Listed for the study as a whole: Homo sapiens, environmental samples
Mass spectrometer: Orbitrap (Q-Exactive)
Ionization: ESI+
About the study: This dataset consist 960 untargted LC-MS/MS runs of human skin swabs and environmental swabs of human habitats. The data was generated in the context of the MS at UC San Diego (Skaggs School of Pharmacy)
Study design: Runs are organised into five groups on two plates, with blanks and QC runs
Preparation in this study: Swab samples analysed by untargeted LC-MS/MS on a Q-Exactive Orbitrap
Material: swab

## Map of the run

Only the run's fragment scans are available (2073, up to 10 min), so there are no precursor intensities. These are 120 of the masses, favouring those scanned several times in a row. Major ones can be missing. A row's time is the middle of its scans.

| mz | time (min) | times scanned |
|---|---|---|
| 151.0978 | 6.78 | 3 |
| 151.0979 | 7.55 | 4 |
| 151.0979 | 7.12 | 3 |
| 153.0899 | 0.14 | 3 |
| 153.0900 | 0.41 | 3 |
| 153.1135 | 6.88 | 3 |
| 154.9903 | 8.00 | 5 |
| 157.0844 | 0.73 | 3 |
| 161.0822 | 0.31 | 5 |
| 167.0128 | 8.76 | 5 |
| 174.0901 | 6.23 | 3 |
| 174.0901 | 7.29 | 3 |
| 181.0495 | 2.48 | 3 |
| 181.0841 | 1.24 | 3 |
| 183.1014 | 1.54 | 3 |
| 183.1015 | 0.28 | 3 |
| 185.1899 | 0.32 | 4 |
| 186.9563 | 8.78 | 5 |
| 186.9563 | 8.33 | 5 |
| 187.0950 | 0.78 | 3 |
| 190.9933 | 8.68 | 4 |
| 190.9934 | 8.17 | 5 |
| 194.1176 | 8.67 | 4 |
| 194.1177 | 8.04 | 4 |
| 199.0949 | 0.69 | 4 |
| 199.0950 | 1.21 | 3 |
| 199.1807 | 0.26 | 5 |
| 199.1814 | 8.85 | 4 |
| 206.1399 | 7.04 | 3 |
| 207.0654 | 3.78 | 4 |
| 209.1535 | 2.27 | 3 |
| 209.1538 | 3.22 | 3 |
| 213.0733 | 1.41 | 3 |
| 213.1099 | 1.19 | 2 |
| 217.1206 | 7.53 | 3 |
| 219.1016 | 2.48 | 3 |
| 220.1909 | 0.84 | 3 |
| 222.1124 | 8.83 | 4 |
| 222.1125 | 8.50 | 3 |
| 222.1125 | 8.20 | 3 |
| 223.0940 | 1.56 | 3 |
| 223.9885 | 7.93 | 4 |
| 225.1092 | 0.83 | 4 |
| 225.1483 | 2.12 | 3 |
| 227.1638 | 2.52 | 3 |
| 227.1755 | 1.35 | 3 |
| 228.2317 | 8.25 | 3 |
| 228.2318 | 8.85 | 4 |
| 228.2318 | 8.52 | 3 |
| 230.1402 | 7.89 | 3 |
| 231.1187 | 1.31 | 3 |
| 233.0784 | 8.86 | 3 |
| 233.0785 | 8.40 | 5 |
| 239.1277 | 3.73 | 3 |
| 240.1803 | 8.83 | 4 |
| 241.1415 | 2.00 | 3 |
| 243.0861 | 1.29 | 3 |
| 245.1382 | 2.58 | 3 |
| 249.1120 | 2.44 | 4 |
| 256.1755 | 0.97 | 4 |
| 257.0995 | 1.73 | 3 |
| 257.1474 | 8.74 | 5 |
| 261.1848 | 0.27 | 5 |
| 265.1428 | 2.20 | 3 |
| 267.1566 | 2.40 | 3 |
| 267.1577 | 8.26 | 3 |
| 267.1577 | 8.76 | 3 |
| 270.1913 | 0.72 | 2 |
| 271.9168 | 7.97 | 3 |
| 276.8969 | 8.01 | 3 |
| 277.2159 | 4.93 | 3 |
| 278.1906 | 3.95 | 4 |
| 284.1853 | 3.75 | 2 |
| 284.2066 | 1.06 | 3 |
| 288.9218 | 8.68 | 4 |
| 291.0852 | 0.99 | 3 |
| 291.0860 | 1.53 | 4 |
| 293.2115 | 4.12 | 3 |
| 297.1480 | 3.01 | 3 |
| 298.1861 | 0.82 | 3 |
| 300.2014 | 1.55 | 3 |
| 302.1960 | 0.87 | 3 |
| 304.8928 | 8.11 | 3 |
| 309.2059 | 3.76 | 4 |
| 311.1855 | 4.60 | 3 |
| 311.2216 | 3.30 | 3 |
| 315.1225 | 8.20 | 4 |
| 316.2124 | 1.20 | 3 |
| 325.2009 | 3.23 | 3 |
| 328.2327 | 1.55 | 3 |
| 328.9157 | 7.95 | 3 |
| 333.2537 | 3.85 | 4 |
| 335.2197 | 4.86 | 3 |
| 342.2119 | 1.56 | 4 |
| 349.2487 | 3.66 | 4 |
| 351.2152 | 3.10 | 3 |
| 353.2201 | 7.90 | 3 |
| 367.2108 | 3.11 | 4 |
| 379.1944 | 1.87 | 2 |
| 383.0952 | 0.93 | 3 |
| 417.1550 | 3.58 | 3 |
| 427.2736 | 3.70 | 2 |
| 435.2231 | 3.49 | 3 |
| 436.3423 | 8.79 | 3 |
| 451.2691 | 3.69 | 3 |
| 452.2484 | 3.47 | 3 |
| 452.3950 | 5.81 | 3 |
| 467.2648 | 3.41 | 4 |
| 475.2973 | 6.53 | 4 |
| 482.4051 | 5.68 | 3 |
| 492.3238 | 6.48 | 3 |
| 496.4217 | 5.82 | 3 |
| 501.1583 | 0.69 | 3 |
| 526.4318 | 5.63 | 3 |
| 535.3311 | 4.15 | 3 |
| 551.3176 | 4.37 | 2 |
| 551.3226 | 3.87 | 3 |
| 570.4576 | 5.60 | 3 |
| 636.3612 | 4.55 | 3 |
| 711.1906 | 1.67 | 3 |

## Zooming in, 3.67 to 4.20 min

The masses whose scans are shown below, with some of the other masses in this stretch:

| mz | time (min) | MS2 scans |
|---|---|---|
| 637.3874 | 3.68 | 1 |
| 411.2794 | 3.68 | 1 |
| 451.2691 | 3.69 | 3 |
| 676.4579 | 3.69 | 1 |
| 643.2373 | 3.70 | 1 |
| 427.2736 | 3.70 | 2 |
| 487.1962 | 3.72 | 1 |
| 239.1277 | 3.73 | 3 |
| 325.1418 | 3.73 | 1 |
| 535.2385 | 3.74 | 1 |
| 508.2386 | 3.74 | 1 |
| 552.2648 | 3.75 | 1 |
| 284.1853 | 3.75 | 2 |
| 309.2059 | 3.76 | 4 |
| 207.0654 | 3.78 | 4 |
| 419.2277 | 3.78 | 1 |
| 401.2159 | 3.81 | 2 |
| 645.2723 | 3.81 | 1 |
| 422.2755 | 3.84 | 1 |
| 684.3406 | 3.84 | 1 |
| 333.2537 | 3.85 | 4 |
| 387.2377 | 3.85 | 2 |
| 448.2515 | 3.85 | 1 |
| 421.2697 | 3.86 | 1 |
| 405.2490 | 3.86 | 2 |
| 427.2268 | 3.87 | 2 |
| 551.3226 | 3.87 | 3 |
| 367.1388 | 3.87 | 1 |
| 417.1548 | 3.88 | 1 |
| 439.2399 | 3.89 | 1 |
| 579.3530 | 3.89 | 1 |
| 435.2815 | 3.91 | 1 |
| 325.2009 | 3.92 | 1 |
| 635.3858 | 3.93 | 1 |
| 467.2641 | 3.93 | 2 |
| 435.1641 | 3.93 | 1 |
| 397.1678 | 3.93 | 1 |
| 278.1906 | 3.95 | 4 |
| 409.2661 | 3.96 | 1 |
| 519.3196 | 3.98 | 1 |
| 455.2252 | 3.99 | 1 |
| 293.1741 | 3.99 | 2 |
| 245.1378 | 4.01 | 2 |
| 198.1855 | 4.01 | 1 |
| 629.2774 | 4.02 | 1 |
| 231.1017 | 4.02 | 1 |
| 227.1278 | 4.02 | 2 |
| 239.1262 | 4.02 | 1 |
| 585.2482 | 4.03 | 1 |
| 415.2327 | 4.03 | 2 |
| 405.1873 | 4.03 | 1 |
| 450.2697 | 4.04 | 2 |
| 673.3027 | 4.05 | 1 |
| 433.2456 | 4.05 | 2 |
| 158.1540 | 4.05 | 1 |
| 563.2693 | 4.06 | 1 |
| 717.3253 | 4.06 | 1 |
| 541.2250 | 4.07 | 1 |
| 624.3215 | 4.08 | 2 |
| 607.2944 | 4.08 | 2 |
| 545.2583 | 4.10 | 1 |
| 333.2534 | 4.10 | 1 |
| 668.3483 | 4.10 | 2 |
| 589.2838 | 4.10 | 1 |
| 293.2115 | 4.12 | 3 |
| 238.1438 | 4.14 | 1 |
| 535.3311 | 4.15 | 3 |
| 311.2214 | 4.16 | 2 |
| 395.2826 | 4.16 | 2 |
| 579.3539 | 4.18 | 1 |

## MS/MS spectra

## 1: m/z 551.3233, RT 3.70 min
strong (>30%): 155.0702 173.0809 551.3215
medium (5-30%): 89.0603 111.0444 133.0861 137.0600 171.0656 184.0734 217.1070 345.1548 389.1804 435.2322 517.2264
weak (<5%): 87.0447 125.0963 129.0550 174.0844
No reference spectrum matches. Candidate ion formulas, none certain: C30H47O9+, score 0.73; C31H43N4O5+, score 0.10. If C30H47O9+: fragments: 389.1804 C18H29O9+, 345.1548 C16H25O8+, 217.1070 C10H17O5+, 173.0809 C8H13O4+, 171.0656 C8H11O4+, 155.0702 C8H11O3+, 137.0600 C8H9O2+, 129.0550 C6H9O3+, 125.0963 C8H13O+, 111.0444 C6H7O2+, 89.0603 C4H9O2+, 87.0447 C4H7O2+.

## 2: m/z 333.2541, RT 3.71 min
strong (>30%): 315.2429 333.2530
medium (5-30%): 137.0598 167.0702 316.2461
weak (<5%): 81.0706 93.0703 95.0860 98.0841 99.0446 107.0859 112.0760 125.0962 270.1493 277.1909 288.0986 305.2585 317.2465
C20H33N2O2+; most likely C20H32N2O2 as [M+H]+. No structure assigned. Confidence 0.84.
Peak formulas, by exact mass:
- m/z 137.0598 C8H9O2+
- m/z 277.1909 C16H25N2O2+ loss of C4H8
- m/z 315.2429 C20H31N2O+ loss of H2O
- m/z 333.2530 C20H33N2O2+ precursor

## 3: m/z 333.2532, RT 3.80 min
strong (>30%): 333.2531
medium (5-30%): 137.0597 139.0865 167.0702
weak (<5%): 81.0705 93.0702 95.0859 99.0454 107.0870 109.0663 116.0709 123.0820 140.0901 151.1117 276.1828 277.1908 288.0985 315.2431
Best ion formula, uncertain: C20H33N2O2+. Confidence 0.65.
Peak formulas, by exact mass:
- m/z 81.0705 C6H9+
- m/z 93.0702 C7H9+
- m/z 95.0859 C7H11+
- m/z 116.0709 C5H10NO2+
- m/z 137.0597 C8H9O2+
- m/z 139.0865 C7H11N2O+
- m/z 151.1117 C10H15O+
- m/z 277.1908 C16H25N2O2+ loss of C4H8
- m/z 315.2431 C20H31N2O+ loss of H2O
- m/z 333.2531 C20H33N2O2+ precursor

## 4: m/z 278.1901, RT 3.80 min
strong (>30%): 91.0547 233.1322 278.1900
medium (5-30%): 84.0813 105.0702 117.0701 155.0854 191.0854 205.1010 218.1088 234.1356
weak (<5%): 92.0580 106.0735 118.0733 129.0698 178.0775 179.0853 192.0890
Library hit: Amitriptyline; C20H23N; [M+H]+; C1Cc2ccccc2C(=CCCN(C)C)c2ccccc21. Class: Benzenoids / Dibenzocycloheptenes.
Peak formulas, by exact mass:
- m/z 84.0813 C5H10N+
- m/z 91.0547 C7H7+ benzyl/tropylium
- m/z 105.0702 C8H9+
- m/z 117.0701 C9H9+
- m/z 129.0698 C10H9+
- m/z 155.0854 C12H11+
- m/z 179.0853 C14H11+ loss of C6H13N
- m/z 191.0854 C15H11+ loss of C5H13N
- m/z 205.1010 C16H13+ (piece *C=C1c2ccccc2CCc2ccccc21)
- m/z 218.1088 C17H14+•
- m/z 233.1322 C18H17+ loss of C2H7N
- m/z 278.1900 C20H24N+ precursor

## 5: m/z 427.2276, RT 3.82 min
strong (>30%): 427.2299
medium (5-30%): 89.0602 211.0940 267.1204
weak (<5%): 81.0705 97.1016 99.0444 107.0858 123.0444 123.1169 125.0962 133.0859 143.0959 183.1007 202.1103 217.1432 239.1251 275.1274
Best ion formula, uncertain: C20H36NaO8+.
Peak formulas, by exact mass:
- m/z 81.0705 C6H9+
- m/z 89.0602 C4H9O2+
- m/z 97.1016 C7H13+
- m/z 99.0444 C5H7O2+
- m/z 107.0858 C8H11+
- m/z 123.0444 C7H7O2+
- m/z 123.1169 C9H15+
- m/z 125.0962 C8H13O+
- m/z 211.0940 C9H16NaO4+
- m/z 217.1432 C11H21O4+
- m/z 239.1251 C11H20NaO4+
- m/z 267.1204 C12H20NaO5+
- m/z 427.2299 C20H36NaO8+ precursor

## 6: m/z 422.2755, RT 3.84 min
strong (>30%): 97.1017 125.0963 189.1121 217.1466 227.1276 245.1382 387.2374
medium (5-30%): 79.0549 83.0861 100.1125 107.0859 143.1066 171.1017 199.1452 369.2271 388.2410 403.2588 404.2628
The ion is C20H40NO8+. Confidence 1.00. Likely class: Fatty Acyls.
Peak formulas, by exact mass:
- m/z 79.0549 C6H7+
- m/z 83.0861 C6H11+
- m/z 97.1017 C7H13+
- m/z 107.0859 C8H11+
- m/z 125.0963 C8H13O+
- m/z 143.1066 C8H15O2+
- m/z 171.1017 C9H15O3+
- m/z 189.1121 C9H17O4+
- m/z 217.1466 C14H19NO+•
- m/z 227.1276 C12H19O4+
- m/z 245.1382 C12H21O5+
- m/z 369.2271 C20H33O6+ loss of 2 H2O + NH3
- m/z 387.2374 C20H35O7+ loss of H2O + NH3
- m/z 404.2628 C20H38NO7+ loss of H2O

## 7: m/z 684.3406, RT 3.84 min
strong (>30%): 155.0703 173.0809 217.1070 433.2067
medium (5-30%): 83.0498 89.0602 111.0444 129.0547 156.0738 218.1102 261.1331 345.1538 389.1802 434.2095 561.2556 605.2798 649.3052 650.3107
C30H54NO16+; most likely C30H50O16 as [M+NH4]+. No structure assigned. Confidence 0.95. Likely class: Carboxylic acids and derivatives.
Peak formulas, by exact mass:
- m/z 83.0498 C5H7O+
- m/z 89.0602 C4H9O2+
- m/z 111.0444 C6H7O2+
- m/z 129.0547 C6H9O3+
- m/z 155.0703 C8H11O3+
- m/z 173.0809 C8H13O4+
- m/z 217.1070 C10H17O5+
- m/z 261.1331 C12H21O6+
- m/z 345.1538 C16H25O8+
- m/z 389.1802 C18H29O9+
- m/z 433.2067 C20H33O10+
- m/z 605.2798 C28H45O14+
- m/z 649.3052 C30H49O15+ loss of H2O + NH3

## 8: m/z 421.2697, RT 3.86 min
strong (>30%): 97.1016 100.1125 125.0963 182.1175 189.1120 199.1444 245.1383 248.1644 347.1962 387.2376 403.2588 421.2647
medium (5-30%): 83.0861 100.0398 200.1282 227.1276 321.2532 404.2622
Best ion formula, uncertain: C23H37N2O5+. Confidence 0.84.
Peak formulas, by exact mass:
- m/z 83.0861 C6H11+
- m/z 97.1016 C7H13+
- m/z 100.0398 C4H6NO2+
- m/z 100.1125 C6H14N+
- m/z 125.0963 C8H13O+
- m/z 182.1175 C10H16NO2+
- m/z 189.1120 C9H17O4+
- m/z 199.1444 C10H19N2O2+
- m/z 200.1282 C10H18NO3+
- m/z 227.1276 C12H19O4+
- m/z 245.1383 C12H21O5+
- m/z 248.1644 C15H22NO2+
- m/z 321.2532 C19H33N2O2+
- m/z 347.1962 C19H27N2O4+ loss of C4H10O
- m/z 403.2588 C23H35N2O4+ loss of H2O

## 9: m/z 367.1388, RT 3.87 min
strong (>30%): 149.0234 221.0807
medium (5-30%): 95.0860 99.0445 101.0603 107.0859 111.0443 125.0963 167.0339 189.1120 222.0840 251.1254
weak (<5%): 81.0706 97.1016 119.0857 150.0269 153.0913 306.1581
C18H23O8+; most likely C18H22O8 as [M+H]+. No structure assigned. Confidence 0.82.
Peak formulas, by exact mass:
- m/z 95.0860 C7H11+
- m/z 97.1016 C7H13+
- m/z 99.0445 C5H7O2+
- m/z 101.0603 C5H9O2+
- m/z 107.0859 C8H11+
- m/z 111.0443 C6H7O2+
- m/z 125.0963 C8H13O+
- m/z 149.0234 C8H5O3+
- m/z 153.0913 C9H13O2+
- m/z 167.0339 C8H7O4+
- m/z 189.1120 C9H17O4+
- m/z 221.0807 C12H13O4+

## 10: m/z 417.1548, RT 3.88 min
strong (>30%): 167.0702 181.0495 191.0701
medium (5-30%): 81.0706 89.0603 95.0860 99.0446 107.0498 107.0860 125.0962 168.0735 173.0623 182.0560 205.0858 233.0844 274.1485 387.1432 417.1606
The ion is C22H25O8+. Confidence 0.96.
Peak formulas, by exact mass:
- m/z 81.0706 C6H9+
- m/z 89.0603 C4H9O2+
- m/z 95.0860 C7H11+
- m/z 99.0446 C5H7O2+
- m/z 107.0498 C7H7O+
- m/z 107.0860 C8H11+
- m/z 125.0962 C8H13O+
- m/z 167.0702 C9H11O3+
- m/z 181.0495 C9H9O4+
- m/z 191.0701 C11H11O3+
- m/z 205.0858 C12H13O3+
- m/z 387.1432 C21H23O7+ loss of CH2O

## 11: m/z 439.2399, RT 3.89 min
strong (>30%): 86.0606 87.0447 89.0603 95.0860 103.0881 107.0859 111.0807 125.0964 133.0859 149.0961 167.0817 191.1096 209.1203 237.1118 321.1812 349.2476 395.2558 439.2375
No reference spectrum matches. Formula: undetermined. Fragments with one fitting formula: 125.0964 C8H13O+, 111.0807 C7H11O+, 107.0859 C8H11+, 95.0860 C7H11+, 89.0603 C4H9O2+, 87.0447 C4H7O2+, 86.0606 C4H8NO+. Often a marker: 89.0603 (polyethylene glycol unit); isomers are possible.

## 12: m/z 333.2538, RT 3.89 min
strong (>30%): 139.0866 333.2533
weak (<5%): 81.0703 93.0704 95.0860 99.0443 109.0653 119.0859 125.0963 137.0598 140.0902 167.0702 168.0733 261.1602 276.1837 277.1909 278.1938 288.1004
Best ion formula, uncertain: C20H33N2O2+. Confidence 0.65.
Peak formulas, by exact mass:
- m/z 137.0598 C8H9O2+
- m/z 139.0866 C7H11N2O+
- m/z 277.1909 C16H25N2O2+ loss of C4H8
- m/z 333.2533 C20H33N2O2+ precursor

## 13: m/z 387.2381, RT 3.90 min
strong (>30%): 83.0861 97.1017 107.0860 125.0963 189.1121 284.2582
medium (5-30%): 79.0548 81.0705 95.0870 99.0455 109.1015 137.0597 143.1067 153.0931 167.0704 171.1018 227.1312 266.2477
The ion is C20H35O7+. Confidence 0.97.
Peak formulas, by exact mass:
- m/z 79.0548 C6H7+
- m/z 81.0705 C6H9+
- m/z 83.0861 C6H11+
- m/z 97.1017 C7H13+
- m/z 107.0860 C8H11+
- m/z 109.1015 C8H13+
- m/z 125.0963 C8H13O+
- m/z 137.0597 C8H9O2+
- m/z 143.1067 C8H15O2+
- m/z 167.0704 C9H11O3+
- m/z 171.1018 C9H15O3+
- m/z 189.1121 C9H17O4+

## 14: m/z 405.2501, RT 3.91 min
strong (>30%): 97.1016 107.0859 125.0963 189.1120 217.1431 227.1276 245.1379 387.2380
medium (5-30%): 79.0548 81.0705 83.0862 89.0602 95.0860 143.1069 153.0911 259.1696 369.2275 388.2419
Best ion formula, uncertain: C20H37O8+.
Peak formulas, by exact mass:
- m/z 79.0548 C6H7+
- m/z 81.0705 C6H9+
- m/z 83.0862 C6H11+
- m/z 89.0602 C4H9O2+
- m/z 95.0860 C7H11+
- m/z 97.1016 C7H13+
- m/z 107.0859 C8H11+
- m/z 125.0963 C8H13O+
- m/z 143.1069 C8H15O2+
- m/z 153.0911 C9H13O2+
- m/z 189.1120 C9H17O4+
- m/z 217.1431 C11H21O4+
- m/z 227.1276 C12H19O4+
- m/z 245.1379 C12H21O5+
- m/z 259.1696 C17H23O2+
- m/z 369.2275 C20H33O6+ loss of 2 H2O
- m/z 387.2380 C20H35O7+ loss of H2O

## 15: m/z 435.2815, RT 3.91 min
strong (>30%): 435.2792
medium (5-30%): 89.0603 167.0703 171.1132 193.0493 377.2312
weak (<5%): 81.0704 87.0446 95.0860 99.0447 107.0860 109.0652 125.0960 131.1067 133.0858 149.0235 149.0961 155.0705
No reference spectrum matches. Formula: undetermined. Fragments with one fitting formula: 171.1132 C8H15N2O2+, 155.0705 C8H11O3+, 109.0652 C7H9O+, 107.0860 C8H11+, 99.0447 C5H7O2+, 95.0860 C7H11+, 89.0603 C4H9O2+, 87.0446 C4H7O2+, 81.0704 C6H9+. Often a marker: 89.0603 (polyethylene glycol unit); isomers are possible.

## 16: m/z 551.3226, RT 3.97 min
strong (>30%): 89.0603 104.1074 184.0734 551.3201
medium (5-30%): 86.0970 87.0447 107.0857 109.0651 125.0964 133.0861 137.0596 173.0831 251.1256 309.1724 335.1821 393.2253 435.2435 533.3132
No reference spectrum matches. Formula: undetermined. Precursor loses H2O to 533.3132. Fragments with one fitting formula: 125.0964 C8H13O+, 109.0651 C7H9O+, 107.0857 C8H11+, 104.1074 C5H14NO+, 89.0603 C4H9O2+, 87.0447 C4H7O2+, 86.0970 C5H12N+. Often a marker: 104.1074 (choline), 89.0603 (polyethylene glycol unit); isomers are possible.

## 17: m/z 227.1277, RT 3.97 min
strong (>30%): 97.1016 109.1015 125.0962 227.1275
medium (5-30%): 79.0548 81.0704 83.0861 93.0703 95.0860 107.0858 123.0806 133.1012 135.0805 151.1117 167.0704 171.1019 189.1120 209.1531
The ion is C12H19O4+. Possibly formed in the source. Confidence 0.99.
Peak formulas, by exact mass:
- m/z 79.0548 C6H7+
- m/z 81.0704 C6H9+
- m/z 83.0861 C6H11+
- m/z 93.0703 C7H9+
- m/z 95.0860 C7H11+
- m/z 97.1016 C7H13+
- m/z 107.0858 C8H11+
- m/z 109.1015 C8H13+
- m/z 123.0806 C8H11O+
- m/z 125.0962 C8H13O+
- m/z 135.0805 C9H11O+ loss of C3H8O3
- m/z 151.1117 C10H15O+ loss of C2H4O3
- m/z 167.0704 C9H11O3+ loss of C3H8O
- m/z 171.1019 C9H15O3+ loss of C3H4O
- m/z 189.1120 C9H17O4+ loss of C3H2
- m/z 227.1275 C12H19O4+ precursor

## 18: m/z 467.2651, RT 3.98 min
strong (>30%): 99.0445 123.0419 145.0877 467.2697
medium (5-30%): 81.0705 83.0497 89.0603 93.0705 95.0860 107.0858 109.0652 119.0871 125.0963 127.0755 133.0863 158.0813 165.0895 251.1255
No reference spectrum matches. Formula: undetermined. Fragments with one fitting formula: 127.0755 C7H11O2+, 125.0963 C8H13O+, 109.0652 C7H9O+, 107.0858 C8H11+, 99.0445 C5H7O2+, 95.0860 C7H11+, 93.0705 C7H9+, 89.0603 C4H9O2+, 83.0497 C5H7O+, 81.0705 C6H9+. Often a marker: 89.0603 (polyethylene glycol unit); isomers are possible.

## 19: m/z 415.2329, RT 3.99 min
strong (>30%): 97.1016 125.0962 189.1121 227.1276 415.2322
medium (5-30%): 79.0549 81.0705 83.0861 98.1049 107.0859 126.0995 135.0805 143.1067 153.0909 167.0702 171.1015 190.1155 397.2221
The ion is C21H35O8+. Confidence 0.94.
Peak formulas, by exact mass:
- m/z 79.0549 C6H7+
- m/z 81.0705 C6H9+
- m/z 83.0861 C6H11+
- m/z 97.1016 C7H13+
- m/z 107.0859 C8H11+
- m/z 125.0962 C8H13O+
- m/z 135.0805 C9H11O+
- m/z 143.1067 C8H15O2+
- m/z 153.0909 C9H13O2+
- m/z 167.0702 C9H11O3+
- m/z 171.1015 C9H15O3+
- m/z 189.1121 C9H17O4+
- m/z 227.1276 C12H19O4+
- m/z 397.2221 C21H33O7+ loss of H2O
- m/z 415.2322 C21H35O8+ precursor

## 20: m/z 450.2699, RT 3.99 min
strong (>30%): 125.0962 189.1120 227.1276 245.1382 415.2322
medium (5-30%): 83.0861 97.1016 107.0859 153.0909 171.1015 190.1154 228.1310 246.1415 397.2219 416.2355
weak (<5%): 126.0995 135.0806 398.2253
Best ion formula, uncertain: C21H40NO9+.
Peak formulas, by exact mass:
- m/z 83.0861 C6H11+
- m/z 97.1016 C7H13+
- m/z 107.0859 C8H11+
- m/z 125.0962 C8H13O+
- m/z 135.0806 C9H11O+
- m/z 153.0909 C9H13O2+
- m/z 171.1015 C9H15O3+
- m/z 189.1120 C9H17O4+
- m/z 227.1276 C12H19O4+
- m/z 245.1382 C12H21O5+
- m/z 397.2219 C21H33O7+ loss of 2 H2O + NH3
- m/z 415.2322 C21H35O8+ loss of H2O + NH3

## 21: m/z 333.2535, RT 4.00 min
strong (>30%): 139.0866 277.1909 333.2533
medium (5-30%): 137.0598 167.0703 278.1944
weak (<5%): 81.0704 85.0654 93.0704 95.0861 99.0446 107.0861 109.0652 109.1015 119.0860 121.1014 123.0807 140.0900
Best ion formula, uncertain: C20H33N2O2+. Confidence 0.65.
Peak formulas, by exact mass:
- m/z 81.0704 C6H9+
- m/z 93.0704 C7H9+
- m/z 95.0861 C7H11+
- m/z 99.0446 C5H7O2+
- m/z 107.0861 C8H11+
- m/z 109.0652 C7H9O+
- m/z 109.1015 C8H13+
- m/z 119.0860 C9H11+
- m/z 121.1014 C9H13+
- m/z 123.0807 C8H11O+
- m/z 137.0598 C8H9O2+
- m/z 139.0866 C7H11N2O+
- m/z 277.1909 C16H25N2O2+ loss of C4H8
- m/z 333.2533 C20H33N2O2+ precursor

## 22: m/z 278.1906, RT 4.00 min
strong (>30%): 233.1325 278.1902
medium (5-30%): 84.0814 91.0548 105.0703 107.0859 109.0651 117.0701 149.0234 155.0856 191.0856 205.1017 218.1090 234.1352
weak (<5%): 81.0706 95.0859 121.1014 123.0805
The ion is C20H24N+. Confidence 1.00. Likely class: Dibenzocycloheptenes.
Peak formulas, by exact mass:
- m/z 81.0706 C6H9+
- m/z 84.0814 C5H10N+
- m/z 91.0548 C7H7+
- m/z 95.0859 C7H11+
- m/z 105.0703 C8H9+
- m/z 107.0859 C8H11+
- m/z 117.0701 C9H9+
- m/z 121.1014 C9H13+
- m/z 155.0856 C12H11+
- m/z 191.0856 C15H11+ loss of C5H13N
- m/z 205.1017 C16H13+ loss of C4H11N
- m/z 218.1090 C17H14+•
- m/z 233.1325 C18H17+ loss of C2H7N
- m/z 278.1902 C20H24N+ precursor

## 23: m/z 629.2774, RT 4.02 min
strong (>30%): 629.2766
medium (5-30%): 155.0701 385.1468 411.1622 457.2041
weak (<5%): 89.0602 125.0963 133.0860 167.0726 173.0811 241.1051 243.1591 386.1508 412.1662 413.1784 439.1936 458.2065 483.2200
C28H46NaO14+; most likely C28H46O14 as [M+Na]+. No structure assigned. Confidence 0.85. Likely class: Carboxylic acids and derivatives. Another ion of the same compound would help confirm this.
Peak formulas, by exact mass:
- m/z 89.0602 C4H9O2+
- m/z 125.0963 C8H13O+
- m/z 155.0701 C8H11O3+
- m/z 173.0811 C8H13O4+
- m/z 241.1051 C10H18NaO5+
- m/z 243.1591 C13H23O4+
- m/z 385.1468 C16H26NaO9+
- m/z 411.1622 C18H28NaO9+
- m/z 413.1784 C18H30NaO9+
- m/z 439.1936 C20H32NaO9+
- m/z 457.2041 C20H34NaO10+
- m/z 483.2200 C22H36NaO10+
- m/z 629.2766 C28H46NaO14+ precursor

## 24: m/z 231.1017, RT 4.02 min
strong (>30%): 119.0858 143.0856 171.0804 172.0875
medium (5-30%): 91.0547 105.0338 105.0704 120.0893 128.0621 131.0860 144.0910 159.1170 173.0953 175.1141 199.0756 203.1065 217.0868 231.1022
The ion is C14H15O3+. Confidence 0.98.
Peak formulas, by exact mass:
- m/z 91.0547 C7H7+
- m/z 105.0338 C7H5O+
- m/z 105.0704 C8H9+
- m/z 119.0858 C9H11+
- m/z 128.0621 C10H8+•
- m/z 131.0860 C10H11+
- m/z 143.0856 C11H11+ loss of C3H4O3
- m/z 159.1170 C12H15+ loss of C2O3
- m/z 171.0804 C12H11O+ loss of C2H4O2
- m/z 172.0875 C12H12O+•
- m/z 173.0953 C12H13O+ loss of C2H2O2
- m/z 199.0756 C13H11O2+ loss of CH4O
- m/z 203.1065 C13H15O2+ loss of CO
- m/z 217.0868 C13H13O3+ loss of CH2
- m/z 231.1022 C14H15O3+ precursor

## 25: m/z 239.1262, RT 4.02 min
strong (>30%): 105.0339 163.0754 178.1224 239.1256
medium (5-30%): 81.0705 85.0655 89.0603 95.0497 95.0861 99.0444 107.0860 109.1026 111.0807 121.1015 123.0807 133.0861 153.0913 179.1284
C11H20NaO4+; most likely C11H20O4 as [M+Na]+. No structure assigned. Another ion of the same compound would help confirm this. Confidence 0.92.
Peak formulas, by exact mass:
- m/z 81.0705 C6H9+
- m/z 85.0655 C5H9O+
- m/z 89.0603 C4H9O2+
- m/z 95.0497 C6H7O+
- m/z 95.0861 C7H11+
- m/z 99.0444 C5H7O2+
- m/z 105.0339 C7H5O+
- m/z 107.0860 C8H11+
- m/z 111.0807 C7H11O+
- m/z 121.1015 C9H13+
- m/z 123.0807 C8H11O+
- m/z 153.0913 C9H13O2+
- m/z 239.1256 C11H20NaO4+ precursor

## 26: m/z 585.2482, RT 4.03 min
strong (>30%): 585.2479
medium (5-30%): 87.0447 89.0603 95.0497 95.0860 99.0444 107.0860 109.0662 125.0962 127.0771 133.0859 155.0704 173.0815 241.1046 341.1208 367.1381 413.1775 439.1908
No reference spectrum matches. Formula: undetermined. Precursor loses C6H10O4 to 439.1908. Fragments with one fitting formula: 107.0860 C8H11+, 99.0444 C5H7O2+, 95.0860 C7H11+, 95.0497 C6H7O+, 89.0603 C4H9O2+, 87.0447 C4H7O2+. Often a marker: 89.0603 (polyethylene glycol unit); isomers are possible.

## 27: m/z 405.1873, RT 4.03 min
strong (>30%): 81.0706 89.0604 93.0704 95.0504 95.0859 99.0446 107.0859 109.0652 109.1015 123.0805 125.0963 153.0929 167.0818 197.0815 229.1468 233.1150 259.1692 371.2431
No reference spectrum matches. Formula: undetermined. Fragments with one fitting formula: 167.0818 C8H11N2O2+, 125.0963 C8H13O+, 123.0805 C8H11O+, 109.1015 C8H13+, 109.0652 C7H9O+, 107.0859 C8H11+, 99.0446 C5H7O2+, 95.0859 C7H11+, 93.0704 C7H9+, 89.0604 C4H9O2+, 81.0706 C6H9+. Often a marker: 89.0604 (polyethylene glycol unit); isomers are possible.

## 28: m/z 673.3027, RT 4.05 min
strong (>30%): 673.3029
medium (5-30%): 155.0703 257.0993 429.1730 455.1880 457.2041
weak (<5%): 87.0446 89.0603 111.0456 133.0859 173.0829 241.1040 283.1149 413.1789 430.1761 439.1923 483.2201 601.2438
C30H50NaO15+; most likely C30H50O15 as [M+Na]+. No structure assigned. Another ion of the same compound would help confirm this. Confidence 0.79.
Peak formulas, by exact mass:
- m/z 87.0446 C4H7O2+
- m/z 89.0603 C4H9O2+
- m/z 155.0703 C8H11O3+
- m/z 241.1040 C10H18NaO5+
- m/z 257.0993 C10H18NaO6+
- m/z 283.1149 C12H20NaO6+
- m/z 429.1730 C18H30NaO10+
- m/z 439.1923 C20H32NaO9+
- m/z 455.1880 C20H32NaO10+
- m/z 457.2041 C20H34NaO10+
- m/z 483.2201 C22H36NaO10+
- m/z 673.3029 C30H50NaO15+ precursor

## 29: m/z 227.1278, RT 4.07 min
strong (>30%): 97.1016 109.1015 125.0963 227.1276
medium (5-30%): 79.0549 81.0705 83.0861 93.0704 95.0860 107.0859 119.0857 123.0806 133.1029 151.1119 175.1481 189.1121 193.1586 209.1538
The ion is C12H19O4+. Possibly formed in the source. Confidence 0.99.
Peak formulas, by exact mass:
- m/z 79.0549 C6H7+
- m/z 81.0705 C6H9+
- m/z 83.0861 C6H11+
- m/z 93.0704 C7H9+
- m/z 95.0860 C7H11+
- m/z 97.1016 C7H13+
- m/z 107.0859 C8H11+
- m/z 109.1015 C8H13+
- m/z 119.0857 C9H11+
- m/z 123.0806 C8H11O+
- m/z 125.0963 C8H13O+
- m/z 151.1119 C10H15O+ loss of C2H4O3
- m/z 189.1121 C9H17O4+ loss of C3H2
- m/z 227.1276 C12H19O4+ precursor

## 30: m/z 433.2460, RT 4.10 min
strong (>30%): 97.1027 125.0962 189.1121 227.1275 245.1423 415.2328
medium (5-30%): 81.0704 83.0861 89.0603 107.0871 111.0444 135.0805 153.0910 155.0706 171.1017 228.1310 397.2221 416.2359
Reads as magnesium adduct ion (MgC18H39N3O5S+). Confidence 0.54.

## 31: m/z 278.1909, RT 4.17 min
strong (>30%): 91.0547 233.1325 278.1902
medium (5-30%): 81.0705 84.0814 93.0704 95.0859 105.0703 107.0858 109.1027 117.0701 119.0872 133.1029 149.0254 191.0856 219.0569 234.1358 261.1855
The ion is C20H24N+. Confidence 1.00. Likely class: Dibenzocycloheptenes.
Peak formulas, by exact mass:
- m/z 81.0705 C6H9+
- m/z 84.0814 C5H10N+
- m/z 91.0547 C7H7+
- m/z 93.0704 C7H9+
- m/z 95.0859 C7H11+
- m/z 105.0703 C8H9+
- m/z 107.0858 C8H11+
- m/z 117.0701 C9H9+
- m/z 191.0856 C15H11+ loss of C5H13N
- m/z 233.1325 C18H17+ loss of C2H7N
- m/z 278.1902 C20H24N+ precursor

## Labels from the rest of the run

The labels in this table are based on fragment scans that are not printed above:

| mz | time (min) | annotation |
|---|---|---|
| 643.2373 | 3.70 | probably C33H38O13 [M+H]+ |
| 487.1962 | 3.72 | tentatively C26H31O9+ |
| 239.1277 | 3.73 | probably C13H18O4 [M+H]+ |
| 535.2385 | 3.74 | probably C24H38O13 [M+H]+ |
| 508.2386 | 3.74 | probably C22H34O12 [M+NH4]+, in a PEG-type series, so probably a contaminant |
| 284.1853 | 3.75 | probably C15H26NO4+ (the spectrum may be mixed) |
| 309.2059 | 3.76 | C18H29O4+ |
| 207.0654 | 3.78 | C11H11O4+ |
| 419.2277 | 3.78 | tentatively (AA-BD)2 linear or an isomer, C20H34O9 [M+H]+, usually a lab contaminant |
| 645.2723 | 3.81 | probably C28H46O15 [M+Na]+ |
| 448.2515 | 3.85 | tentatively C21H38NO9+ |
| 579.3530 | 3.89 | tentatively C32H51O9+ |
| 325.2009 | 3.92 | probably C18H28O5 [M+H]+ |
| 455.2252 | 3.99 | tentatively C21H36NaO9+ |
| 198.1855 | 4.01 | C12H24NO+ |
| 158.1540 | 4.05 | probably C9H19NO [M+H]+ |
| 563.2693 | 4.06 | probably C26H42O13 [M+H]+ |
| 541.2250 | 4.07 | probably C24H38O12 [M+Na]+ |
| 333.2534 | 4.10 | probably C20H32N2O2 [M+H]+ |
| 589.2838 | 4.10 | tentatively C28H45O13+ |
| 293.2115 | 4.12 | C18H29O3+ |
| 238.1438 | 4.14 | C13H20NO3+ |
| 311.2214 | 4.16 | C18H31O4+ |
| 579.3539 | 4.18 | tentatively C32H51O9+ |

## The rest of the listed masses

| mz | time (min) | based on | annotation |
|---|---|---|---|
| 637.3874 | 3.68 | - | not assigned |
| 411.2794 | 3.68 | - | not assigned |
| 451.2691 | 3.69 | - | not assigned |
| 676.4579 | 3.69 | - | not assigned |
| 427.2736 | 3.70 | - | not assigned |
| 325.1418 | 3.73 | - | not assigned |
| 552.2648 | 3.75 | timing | probably [M+NH4]+ of the molecule that gives 535.2385 (C24H38O13) |
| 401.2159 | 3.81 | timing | probably [M+H-H2O]+ of the molecule that gives 419.2277 (tentatively (AA-BD)2 linear or an isomer), usually a lab contaminant |
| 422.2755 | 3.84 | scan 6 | C20H40NO8+ |
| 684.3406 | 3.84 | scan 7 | probably C30H50O16 [M+NH4]+, in a PEG-type series, so probably a contaminant |
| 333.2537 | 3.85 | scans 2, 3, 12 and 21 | probably C20H32N2O2 [M+H]+ |
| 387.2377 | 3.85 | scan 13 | C20H35O7+ |
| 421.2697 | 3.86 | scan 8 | tentatively C23H37N2O5+ |
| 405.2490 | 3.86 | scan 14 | tentatively C20H37O8+ |
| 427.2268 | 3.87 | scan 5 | tentatively C20H36NaO8+ |
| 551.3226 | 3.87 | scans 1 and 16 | not assigned |
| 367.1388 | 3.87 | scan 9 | probably C18H22O8 [M+H]+ |
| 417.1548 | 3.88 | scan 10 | C22H25O8+ |
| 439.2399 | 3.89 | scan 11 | not assigned |
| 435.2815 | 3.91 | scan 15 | not assigned |
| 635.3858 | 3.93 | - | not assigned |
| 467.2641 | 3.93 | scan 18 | not assigned |
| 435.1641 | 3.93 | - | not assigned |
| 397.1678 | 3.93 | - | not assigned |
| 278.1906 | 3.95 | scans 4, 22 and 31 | putatively Amitriptyline, C20H23N [M+H]+ |
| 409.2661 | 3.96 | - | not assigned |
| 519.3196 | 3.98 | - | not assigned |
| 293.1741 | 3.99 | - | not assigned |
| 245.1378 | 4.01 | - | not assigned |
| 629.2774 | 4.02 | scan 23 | probably C28H46O14 [M+Na]+ |
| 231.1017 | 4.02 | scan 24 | C14H15O3+ |
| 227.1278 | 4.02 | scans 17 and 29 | C12H19O4+ |
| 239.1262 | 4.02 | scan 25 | probably C11H20O4 [M+Na]+ |
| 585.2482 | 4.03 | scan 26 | not assigned |
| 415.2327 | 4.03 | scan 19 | C21H35O8+ |
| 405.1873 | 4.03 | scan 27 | not assigned |
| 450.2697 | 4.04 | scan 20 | tentatively C21H40NO9+ |
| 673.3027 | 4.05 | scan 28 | probably C30H50O15 [M+Na]+ |
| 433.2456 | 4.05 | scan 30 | probably a magnesium adduct ion |
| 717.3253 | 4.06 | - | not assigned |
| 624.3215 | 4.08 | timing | probably [M+NH4]+ of the molecule that gives 629.2774 (C28H46O14) |
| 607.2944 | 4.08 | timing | probably [M+H]+ of the molecule that gives 629.2774 (C28H46O14) |
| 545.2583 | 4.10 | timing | probably [M+H-H2O]+ of the molecule that gives 563.2693 (C26H42O13) |
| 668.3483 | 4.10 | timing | probably [M+NH4]+ of the molecule that gives 673.3027 (C30H50O15) |
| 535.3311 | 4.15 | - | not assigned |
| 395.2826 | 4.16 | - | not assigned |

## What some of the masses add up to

- At 3.74 min, 2 masses probably come from one molecule, C24H38O13: 535.2385 [M+H]+ and 552.2648 [M+NH4]+.
- At 3.78 min, 2 masses probably come from one molecule, tentatively (AA-BD)2 linear or an isomer (C20H34O9), usually a lab contaminant: 419.2277 [M+H]+ and 401.2159 [M+H-H2O]+.
- At 4.02 min, 3 masses probably come from one molecule, C28H46O14: 629.2774 [M+Na]+, 607.2944 [M+H]+ and 624.3215 [M+NH4]+.
- At 4.05 min, 2 masses probably come from one molecule, C30H50O15: 673.3027 [M+Na]+ and 668.3483 [M+NH4]+.
- At 4.06 min, 2 masses probably come from one molecule, C26H42O13: 563.2693 [M+H]+ and 545.2583 [M+H-H2O]+.